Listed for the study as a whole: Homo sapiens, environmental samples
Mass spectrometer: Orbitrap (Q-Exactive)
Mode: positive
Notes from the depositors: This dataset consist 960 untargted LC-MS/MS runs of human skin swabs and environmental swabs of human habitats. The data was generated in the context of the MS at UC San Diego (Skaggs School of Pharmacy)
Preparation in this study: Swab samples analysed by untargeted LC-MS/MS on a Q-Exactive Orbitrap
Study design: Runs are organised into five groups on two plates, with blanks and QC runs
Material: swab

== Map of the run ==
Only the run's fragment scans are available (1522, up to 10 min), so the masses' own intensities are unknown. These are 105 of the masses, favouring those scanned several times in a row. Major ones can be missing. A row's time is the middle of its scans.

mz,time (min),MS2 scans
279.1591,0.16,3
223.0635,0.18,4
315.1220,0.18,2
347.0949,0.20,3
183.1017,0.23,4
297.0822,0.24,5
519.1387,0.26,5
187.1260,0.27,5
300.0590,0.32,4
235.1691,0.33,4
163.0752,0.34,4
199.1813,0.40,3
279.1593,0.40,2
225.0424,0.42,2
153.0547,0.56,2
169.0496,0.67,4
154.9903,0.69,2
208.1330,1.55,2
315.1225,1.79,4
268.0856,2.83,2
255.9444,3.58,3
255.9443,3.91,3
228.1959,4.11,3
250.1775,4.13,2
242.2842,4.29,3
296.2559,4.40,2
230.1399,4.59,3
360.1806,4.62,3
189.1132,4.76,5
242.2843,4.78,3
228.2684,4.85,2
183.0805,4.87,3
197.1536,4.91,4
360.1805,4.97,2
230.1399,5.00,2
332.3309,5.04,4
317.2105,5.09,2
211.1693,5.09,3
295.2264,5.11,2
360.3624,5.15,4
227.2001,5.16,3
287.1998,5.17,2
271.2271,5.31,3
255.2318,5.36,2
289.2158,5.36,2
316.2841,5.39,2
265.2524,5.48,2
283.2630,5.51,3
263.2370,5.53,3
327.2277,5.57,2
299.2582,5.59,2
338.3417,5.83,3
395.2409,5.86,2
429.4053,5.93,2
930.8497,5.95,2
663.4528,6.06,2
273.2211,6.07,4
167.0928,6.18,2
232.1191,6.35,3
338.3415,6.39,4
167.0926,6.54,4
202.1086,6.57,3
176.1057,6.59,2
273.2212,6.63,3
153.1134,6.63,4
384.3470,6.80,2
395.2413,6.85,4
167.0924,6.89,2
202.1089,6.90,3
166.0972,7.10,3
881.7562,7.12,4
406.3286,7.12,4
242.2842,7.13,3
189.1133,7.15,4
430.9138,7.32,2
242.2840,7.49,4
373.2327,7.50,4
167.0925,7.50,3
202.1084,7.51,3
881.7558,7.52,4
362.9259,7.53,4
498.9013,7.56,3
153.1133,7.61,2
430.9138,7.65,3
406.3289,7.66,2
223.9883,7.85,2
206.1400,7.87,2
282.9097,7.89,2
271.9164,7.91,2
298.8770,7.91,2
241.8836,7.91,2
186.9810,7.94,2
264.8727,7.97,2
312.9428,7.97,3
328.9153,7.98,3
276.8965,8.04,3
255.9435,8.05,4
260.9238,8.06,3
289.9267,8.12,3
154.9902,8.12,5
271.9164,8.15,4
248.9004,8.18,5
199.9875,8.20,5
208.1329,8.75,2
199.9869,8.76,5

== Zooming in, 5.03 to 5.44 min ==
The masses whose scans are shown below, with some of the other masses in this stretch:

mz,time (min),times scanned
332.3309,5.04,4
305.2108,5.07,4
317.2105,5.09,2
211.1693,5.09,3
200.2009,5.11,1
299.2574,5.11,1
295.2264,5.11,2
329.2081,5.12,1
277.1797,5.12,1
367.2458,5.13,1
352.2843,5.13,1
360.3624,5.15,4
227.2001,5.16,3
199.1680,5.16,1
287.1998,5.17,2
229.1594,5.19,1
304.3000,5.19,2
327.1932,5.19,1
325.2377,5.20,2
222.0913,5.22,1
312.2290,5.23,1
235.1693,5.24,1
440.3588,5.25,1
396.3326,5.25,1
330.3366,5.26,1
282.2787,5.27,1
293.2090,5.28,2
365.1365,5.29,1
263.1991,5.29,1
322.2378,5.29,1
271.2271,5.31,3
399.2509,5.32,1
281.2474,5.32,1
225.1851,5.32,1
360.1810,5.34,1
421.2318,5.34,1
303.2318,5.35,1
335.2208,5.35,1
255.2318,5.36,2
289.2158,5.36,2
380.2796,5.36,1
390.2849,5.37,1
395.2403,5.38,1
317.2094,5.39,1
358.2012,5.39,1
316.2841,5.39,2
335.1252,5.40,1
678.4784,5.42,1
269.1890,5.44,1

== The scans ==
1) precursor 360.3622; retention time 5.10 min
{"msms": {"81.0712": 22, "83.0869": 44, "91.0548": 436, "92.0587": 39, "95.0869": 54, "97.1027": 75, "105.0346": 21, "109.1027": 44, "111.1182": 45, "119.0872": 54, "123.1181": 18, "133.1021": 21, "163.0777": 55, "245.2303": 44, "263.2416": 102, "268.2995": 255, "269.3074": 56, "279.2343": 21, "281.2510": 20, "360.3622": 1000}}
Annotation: [M]+ of C25H46N; a weak lead is Cetalkonium, CCCCCCCCCCCCCCCC[N+](C)(C)Cc1ccccc1 or something close to it.

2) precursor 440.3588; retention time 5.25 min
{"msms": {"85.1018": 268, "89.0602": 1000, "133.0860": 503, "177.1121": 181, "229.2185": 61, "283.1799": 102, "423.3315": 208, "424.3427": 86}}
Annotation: [M+NH4]+ of C22H46O7; a weak lead is CCCCCCCCCCOCCOCCOCCOCCOCCOCCO or something close to it. Class: Organooxygen compounds.
Candidates for C22H46O7 [M+NH4]+, with the chance of each: 40% CCCCCCCCCCOCCOCCOCCOCCOCCOCCO; 6% CC(C)CCCCCCCOCCOCCOCCOCCOCCOCCO; 54% none of these
Peak formulas, by exact mass: 423.3315: C22H47O7+ (NH3 lost); 177.1121: C8H17O4+; 133.0860: C6H13O3+; 89.0602: C4H9O2+; 85.1018: C6H13+

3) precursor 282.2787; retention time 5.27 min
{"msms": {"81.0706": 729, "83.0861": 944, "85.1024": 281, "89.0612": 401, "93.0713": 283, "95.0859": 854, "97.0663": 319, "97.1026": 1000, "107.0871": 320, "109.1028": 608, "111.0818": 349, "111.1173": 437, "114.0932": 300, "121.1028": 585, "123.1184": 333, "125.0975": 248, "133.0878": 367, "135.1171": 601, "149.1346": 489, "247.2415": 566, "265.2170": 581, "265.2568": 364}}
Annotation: Precursor loses H2O + NH3 to 247.2415. By mass alone: 111.1173 C8H15+, 95.0859 C7H11+, 83.0861 C6H11+, 81.0706 C6H9+. Formula: undetermined. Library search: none.

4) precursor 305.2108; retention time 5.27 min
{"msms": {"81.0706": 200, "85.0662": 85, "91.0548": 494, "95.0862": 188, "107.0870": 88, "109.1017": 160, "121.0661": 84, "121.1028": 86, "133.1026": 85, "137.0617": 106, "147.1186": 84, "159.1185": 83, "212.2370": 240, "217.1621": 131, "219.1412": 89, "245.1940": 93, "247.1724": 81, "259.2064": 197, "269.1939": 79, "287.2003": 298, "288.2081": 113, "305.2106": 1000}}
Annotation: Ion formula C19H29O3+; adduct and structure open.

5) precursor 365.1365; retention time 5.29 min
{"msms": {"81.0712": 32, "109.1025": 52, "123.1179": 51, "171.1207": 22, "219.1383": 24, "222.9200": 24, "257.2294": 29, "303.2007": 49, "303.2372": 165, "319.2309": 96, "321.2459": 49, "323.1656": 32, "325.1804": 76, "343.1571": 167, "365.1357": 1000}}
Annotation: Best ion formula, uncertain: C20H22NaO5+. This scan alone may not settle the call.

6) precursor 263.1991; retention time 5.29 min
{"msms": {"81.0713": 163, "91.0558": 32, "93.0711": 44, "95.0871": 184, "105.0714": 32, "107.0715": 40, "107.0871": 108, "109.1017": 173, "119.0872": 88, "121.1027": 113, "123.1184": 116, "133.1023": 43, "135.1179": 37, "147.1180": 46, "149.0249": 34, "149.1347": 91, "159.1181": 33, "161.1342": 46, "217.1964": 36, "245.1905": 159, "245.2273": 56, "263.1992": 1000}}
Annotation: Precursor loses H2O to 245.1905. By mass alone: 109.1017 C8H13+. Formula: undetermined. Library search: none.

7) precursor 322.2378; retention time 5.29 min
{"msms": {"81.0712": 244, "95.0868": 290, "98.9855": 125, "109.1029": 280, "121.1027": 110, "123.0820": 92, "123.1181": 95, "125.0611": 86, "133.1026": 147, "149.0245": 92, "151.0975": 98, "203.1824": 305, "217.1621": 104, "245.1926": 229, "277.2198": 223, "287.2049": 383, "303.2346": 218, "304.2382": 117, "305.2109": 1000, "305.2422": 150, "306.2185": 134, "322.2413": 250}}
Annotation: Ion formula C19H32NO3+; adduct and structure open. Another ion of the same compound would help confirm this.

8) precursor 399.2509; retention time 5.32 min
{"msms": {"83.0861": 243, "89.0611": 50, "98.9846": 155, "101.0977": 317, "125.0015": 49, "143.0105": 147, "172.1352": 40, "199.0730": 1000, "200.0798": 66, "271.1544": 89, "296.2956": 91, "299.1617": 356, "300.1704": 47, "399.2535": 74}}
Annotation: Likely Tri(butoxyethyl)phosphate, CCCCOCCOP(=O)(OCCOCCCC)OCCOCCCC (C18H39O7P, [M+H]+).
Candidates for C18H39O7P [M+H]+, with the chance of each: 88% Tri(butoxyethyl)phosphate, CCCCOCCOP(=O)(OCCOCCCC)OCCOCCCC; 12% none of these
Peak formulas, by exact mass: 399.2535: C18H40O7P+ precursor; 299.1617: C12H28O6P+ (piece *OP(=O)(OCCOCCCC)OCCOCCCC); 199.0730: C6H16O5P+; 143.0105: C2H8O5P+; 98.9846: H4O4P+; 83.0861: C6H11+

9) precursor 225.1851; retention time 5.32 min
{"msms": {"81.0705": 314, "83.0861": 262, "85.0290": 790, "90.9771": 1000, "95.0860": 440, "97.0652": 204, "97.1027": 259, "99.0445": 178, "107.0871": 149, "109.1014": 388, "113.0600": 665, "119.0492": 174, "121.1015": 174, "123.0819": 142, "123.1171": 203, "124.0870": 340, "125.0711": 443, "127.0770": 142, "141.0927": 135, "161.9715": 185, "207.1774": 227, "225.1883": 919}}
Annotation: By mass alone: 123.1171 C9H15+, 121.1015 C9H13+, 113.0600 C6H9O2+, 109.1014 C8H13+, 99.0445 C5H7O2+, 97.0652 C6H9O+, 95.0860 C7H11+, 85.0290 C4H5O2+, 83.0861 C6H11+, 81.0705 C6H9+. Formula: undetermined. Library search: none.

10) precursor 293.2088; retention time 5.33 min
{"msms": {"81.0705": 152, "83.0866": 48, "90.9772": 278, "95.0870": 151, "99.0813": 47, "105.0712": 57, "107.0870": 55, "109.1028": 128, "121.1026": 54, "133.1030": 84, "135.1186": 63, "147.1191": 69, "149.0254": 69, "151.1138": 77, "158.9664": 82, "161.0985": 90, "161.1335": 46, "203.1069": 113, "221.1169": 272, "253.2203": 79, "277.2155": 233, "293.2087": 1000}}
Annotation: Best ion formula, uncertain: C16H30NaO3+. Another ion of the same compound would help confirm this.

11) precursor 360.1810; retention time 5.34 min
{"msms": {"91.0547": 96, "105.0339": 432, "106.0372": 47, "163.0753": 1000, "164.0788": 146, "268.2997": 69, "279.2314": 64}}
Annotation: [M+NH4]+ of C20H22O5; best candidate, uncertain: Di(propylene glycol) dibenzoate, CC(COCC(C)OC(=O)c1ccccc1)OC(=O)c1ccccc1. Class: Benzene and substituted derivatives.
Candidates for C20H22O5 [M+NH4]+, with the chance of each: 62% Di(propylene glycol) dibenzoate, CC(COCC(C)OC(=O)c1ccccc1)OC(=O)c1ccccc1; 14% 2-(2-benzoyloxypropoxy)propyl benzoate, CC(COC(=O)c1ccccc1)OCC(C)OC(=O)c1ccccc1; 6% 2-(1-benzoyloxypropan-2-yloxy)propyl benzoate, CC(COC(=O)c1ccccc1)OC(C)COC(=O)c1ccccc1; 4% 3-(3-benzoyloxypropoxy)propyl benzoate, O=C(OCCCOCCCOC(=O)c1ccccc1)c1ccccc1; 14% none of these
Peak formulas, by exact mass: 163.0753: C10H11O2+; 105.0339: C7H5O+; 91.0547: C7H7+

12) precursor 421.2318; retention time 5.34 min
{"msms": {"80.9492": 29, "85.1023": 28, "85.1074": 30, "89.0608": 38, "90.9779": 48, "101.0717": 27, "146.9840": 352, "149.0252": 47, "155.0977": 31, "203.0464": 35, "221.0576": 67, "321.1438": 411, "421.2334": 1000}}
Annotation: Comes out with scan 8, and together they fit one molecule, C18H39O7P, as [M+H]+ there and [M+Na]+ here. Likely Tri(butoxyethyl)phosphate, CCCCOCCOP(=O)(OCCOCCCC)OCCOCCCC (C18H39O7P, [M+Na]+). Class: Organic phosphoric acids and derivatives. This scan alone may not settle the call.
Candidates for C18H39O7P [M+Na]+, with the chance of each: 71% Tri(butoxyethyl)phosphate, CCCCOCCOP(=O)(OCCOCCCC)OCCOCCCC; 5% tris[2-(2-methylpropoxy)ethyl] phosphate, CC(C)COCCOP(=O)(OCCOCC(C)C)OCCOCC(C)C; 5% tris(6-hydroxyhexyl) phosphate, O=P(OCCCCCCO)(OCCCCCCO)OCCCCCCO; 19% none of these
Peak formulas, by exact mass: 421.2334: C18H39NaO7P+ precursor; 321.1438: C12H27NaO6P+; 146.9840: C4H4O4P+; 89.0608: C4H9O2+; 85.1023: C6H13+

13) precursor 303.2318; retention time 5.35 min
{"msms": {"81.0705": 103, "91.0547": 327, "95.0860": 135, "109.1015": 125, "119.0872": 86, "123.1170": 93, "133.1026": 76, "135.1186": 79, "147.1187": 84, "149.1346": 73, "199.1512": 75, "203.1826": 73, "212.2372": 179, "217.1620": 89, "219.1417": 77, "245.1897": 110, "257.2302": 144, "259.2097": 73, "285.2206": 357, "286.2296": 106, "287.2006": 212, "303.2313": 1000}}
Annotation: Ion formula C20H31O2+; adduct and structure open.

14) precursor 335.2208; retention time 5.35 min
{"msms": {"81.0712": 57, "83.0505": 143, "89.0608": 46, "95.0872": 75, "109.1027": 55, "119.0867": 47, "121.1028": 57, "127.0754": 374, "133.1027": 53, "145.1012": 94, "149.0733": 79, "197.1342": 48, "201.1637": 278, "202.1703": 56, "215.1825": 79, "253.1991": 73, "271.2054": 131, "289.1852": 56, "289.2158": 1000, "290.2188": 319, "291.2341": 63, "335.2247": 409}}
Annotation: Best ion formula, uncertain: C20H31O4+. Another ion of the same compound would help confirm this.

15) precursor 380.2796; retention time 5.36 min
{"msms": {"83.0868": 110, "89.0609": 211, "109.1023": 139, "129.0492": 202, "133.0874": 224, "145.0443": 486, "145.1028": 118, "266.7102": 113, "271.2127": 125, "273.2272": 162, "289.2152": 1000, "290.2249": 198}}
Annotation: Ion formula C22H38NO4+; adduct and structure open. This scan alone may not settle the call.

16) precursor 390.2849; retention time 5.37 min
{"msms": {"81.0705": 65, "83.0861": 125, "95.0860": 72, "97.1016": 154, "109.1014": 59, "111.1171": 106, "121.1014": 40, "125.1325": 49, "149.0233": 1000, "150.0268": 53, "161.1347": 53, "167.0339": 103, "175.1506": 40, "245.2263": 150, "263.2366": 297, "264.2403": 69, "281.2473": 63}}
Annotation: By mass alone: 111.1171 C8H15+, 109.1014 C8H13+, 97.1016 C7H13+, 95.0860 C7H11+, 83.0861 C6H11+, 81.0705 C6H9+. Formula: undetermined. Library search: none.

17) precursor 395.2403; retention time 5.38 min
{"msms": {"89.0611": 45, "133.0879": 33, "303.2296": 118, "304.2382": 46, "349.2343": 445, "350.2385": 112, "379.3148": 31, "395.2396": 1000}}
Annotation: Best ion formula, uncertain: C20H36NaO6+. Another ion of the same compound would help confirm this.

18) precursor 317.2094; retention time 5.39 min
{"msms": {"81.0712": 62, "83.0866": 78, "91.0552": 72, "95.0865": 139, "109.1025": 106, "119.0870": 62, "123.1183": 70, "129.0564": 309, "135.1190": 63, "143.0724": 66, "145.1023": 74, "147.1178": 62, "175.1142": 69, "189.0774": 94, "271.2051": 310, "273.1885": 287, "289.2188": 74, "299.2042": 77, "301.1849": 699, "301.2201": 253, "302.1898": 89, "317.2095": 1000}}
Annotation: Best ion formula, uncertain: C18H30NaO3+. This scan alone may not settle the call.

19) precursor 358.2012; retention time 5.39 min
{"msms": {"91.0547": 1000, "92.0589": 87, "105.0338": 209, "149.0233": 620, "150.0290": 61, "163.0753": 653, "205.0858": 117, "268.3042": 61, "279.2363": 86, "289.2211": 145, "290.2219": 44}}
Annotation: Best ion formula, uncertain: C21H28NO4+.
Peak formulas, by exact mass: 205.0858: C12H13O3+; 163.0753: C10H11O2+; 149.0233: C8H5O3+; 105.0338: C7H5O+; 91.0547: C7H7+

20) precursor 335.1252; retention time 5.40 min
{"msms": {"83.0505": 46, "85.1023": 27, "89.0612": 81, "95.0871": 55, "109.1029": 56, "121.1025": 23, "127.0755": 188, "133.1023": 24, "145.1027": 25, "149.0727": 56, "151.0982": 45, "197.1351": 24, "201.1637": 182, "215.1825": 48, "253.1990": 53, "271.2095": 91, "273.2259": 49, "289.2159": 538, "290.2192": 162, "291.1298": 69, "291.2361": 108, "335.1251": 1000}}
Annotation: Ion formula C19H20NaO4+; adduct and structure open. Another ion of the same compound would help confirm this.

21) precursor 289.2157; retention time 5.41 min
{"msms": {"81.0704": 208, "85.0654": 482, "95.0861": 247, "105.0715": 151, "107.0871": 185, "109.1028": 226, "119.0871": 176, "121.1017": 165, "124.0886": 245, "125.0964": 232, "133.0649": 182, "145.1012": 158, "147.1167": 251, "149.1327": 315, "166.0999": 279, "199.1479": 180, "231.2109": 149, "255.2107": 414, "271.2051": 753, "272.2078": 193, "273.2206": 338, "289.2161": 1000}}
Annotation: Ion formula C19H29O2+; adduct and structure open.

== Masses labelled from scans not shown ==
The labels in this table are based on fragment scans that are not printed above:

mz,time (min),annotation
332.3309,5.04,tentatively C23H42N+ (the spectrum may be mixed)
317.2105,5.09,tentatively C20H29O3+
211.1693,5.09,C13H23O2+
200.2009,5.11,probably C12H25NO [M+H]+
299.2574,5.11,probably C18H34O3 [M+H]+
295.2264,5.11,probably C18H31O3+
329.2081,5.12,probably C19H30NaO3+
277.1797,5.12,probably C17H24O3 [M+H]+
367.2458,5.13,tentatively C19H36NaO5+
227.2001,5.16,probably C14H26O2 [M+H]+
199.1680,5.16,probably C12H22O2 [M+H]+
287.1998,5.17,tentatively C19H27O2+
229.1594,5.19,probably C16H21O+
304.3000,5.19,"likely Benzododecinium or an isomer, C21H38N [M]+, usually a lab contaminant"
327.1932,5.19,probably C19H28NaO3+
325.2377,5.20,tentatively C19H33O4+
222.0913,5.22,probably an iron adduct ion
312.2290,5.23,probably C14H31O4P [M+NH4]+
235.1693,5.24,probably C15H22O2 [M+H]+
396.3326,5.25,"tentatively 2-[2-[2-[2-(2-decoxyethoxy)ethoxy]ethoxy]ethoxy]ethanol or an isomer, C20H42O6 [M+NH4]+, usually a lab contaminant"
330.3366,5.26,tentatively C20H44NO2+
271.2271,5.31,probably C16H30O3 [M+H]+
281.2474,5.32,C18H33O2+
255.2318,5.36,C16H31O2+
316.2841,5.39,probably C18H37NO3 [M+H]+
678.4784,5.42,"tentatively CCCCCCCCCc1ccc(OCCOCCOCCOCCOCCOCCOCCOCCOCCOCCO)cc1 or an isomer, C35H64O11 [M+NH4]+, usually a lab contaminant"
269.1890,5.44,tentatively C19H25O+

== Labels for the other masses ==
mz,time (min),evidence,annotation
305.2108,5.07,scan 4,probably C19H29O3+
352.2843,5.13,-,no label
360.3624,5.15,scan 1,"tentatively Cetalkonium or an isomer, C25H46N [M]+, usually a lab contaminant"
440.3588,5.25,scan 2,"tentatively CCCCCCCCCCOCCOCCOCCOCCOCCOCCO or an isomer, C22H46O7 [M+NH4]+, usually a lab contaminant"
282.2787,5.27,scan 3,no label
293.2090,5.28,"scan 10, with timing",probably [M+Na]+ of the molecule that gives 271.2271 (C16H30O3)
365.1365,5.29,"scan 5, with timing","probably [M+Na]+ of the molecule that gives 360.1810 (tentatively Di(propylene glycol) dibenzoate), usually a lab contaminant"
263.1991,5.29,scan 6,no label
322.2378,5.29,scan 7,probably C19H32NO3+
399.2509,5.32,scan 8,"likely Tri(butoxyethyl)phosphate, C18H39O7P [M+H]+, usually a lab contaminant"
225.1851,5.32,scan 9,no label
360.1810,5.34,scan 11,"tentatively Di(propylene glycol) dibenzoate, C20H22O5 [M+NH4]+, usually a lab contaminant"
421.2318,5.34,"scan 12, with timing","probably [M+Na]+ of the molecule that gives 399.2509 (likely Tri(butoxyethyl)phosphate), usually a lab contaminant"
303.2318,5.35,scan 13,probably C20H31O2+
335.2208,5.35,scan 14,tentatively C20H31O4+
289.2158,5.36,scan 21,probably C19H29O2+
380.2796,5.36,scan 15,probably C22H38NO4+
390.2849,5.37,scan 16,no label
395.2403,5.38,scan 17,tentatively C20H36NaO6+
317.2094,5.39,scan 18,tentatively C18H30NaO3+
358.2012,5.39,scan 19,tentatively C21H28NO4+
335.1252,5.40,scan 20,probably C19H20NaO4+

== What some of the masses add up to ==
- At 5.31 min, 2 masses probably come from one molecule, C16H30O3: 271.2271 [M+H]+ and 293.2090 [M+Na]+.
- At 5.32 min, 2 masses probably come from one molecule, likely Tri(butoxyethyl)phosphate (C18H39O7P), usually a lab contaminant: 399.2509 [M+H]+ and 421.2318 [M+Na]+.
- At 5.34 min, 2 masses probably come from one molecule, tentatively Di(propylene glycol) dibenzoate (C20H22O5), usually a lab contaminant: 360.1810 [M+NH4]+ and 365.1365 [M+Na]+.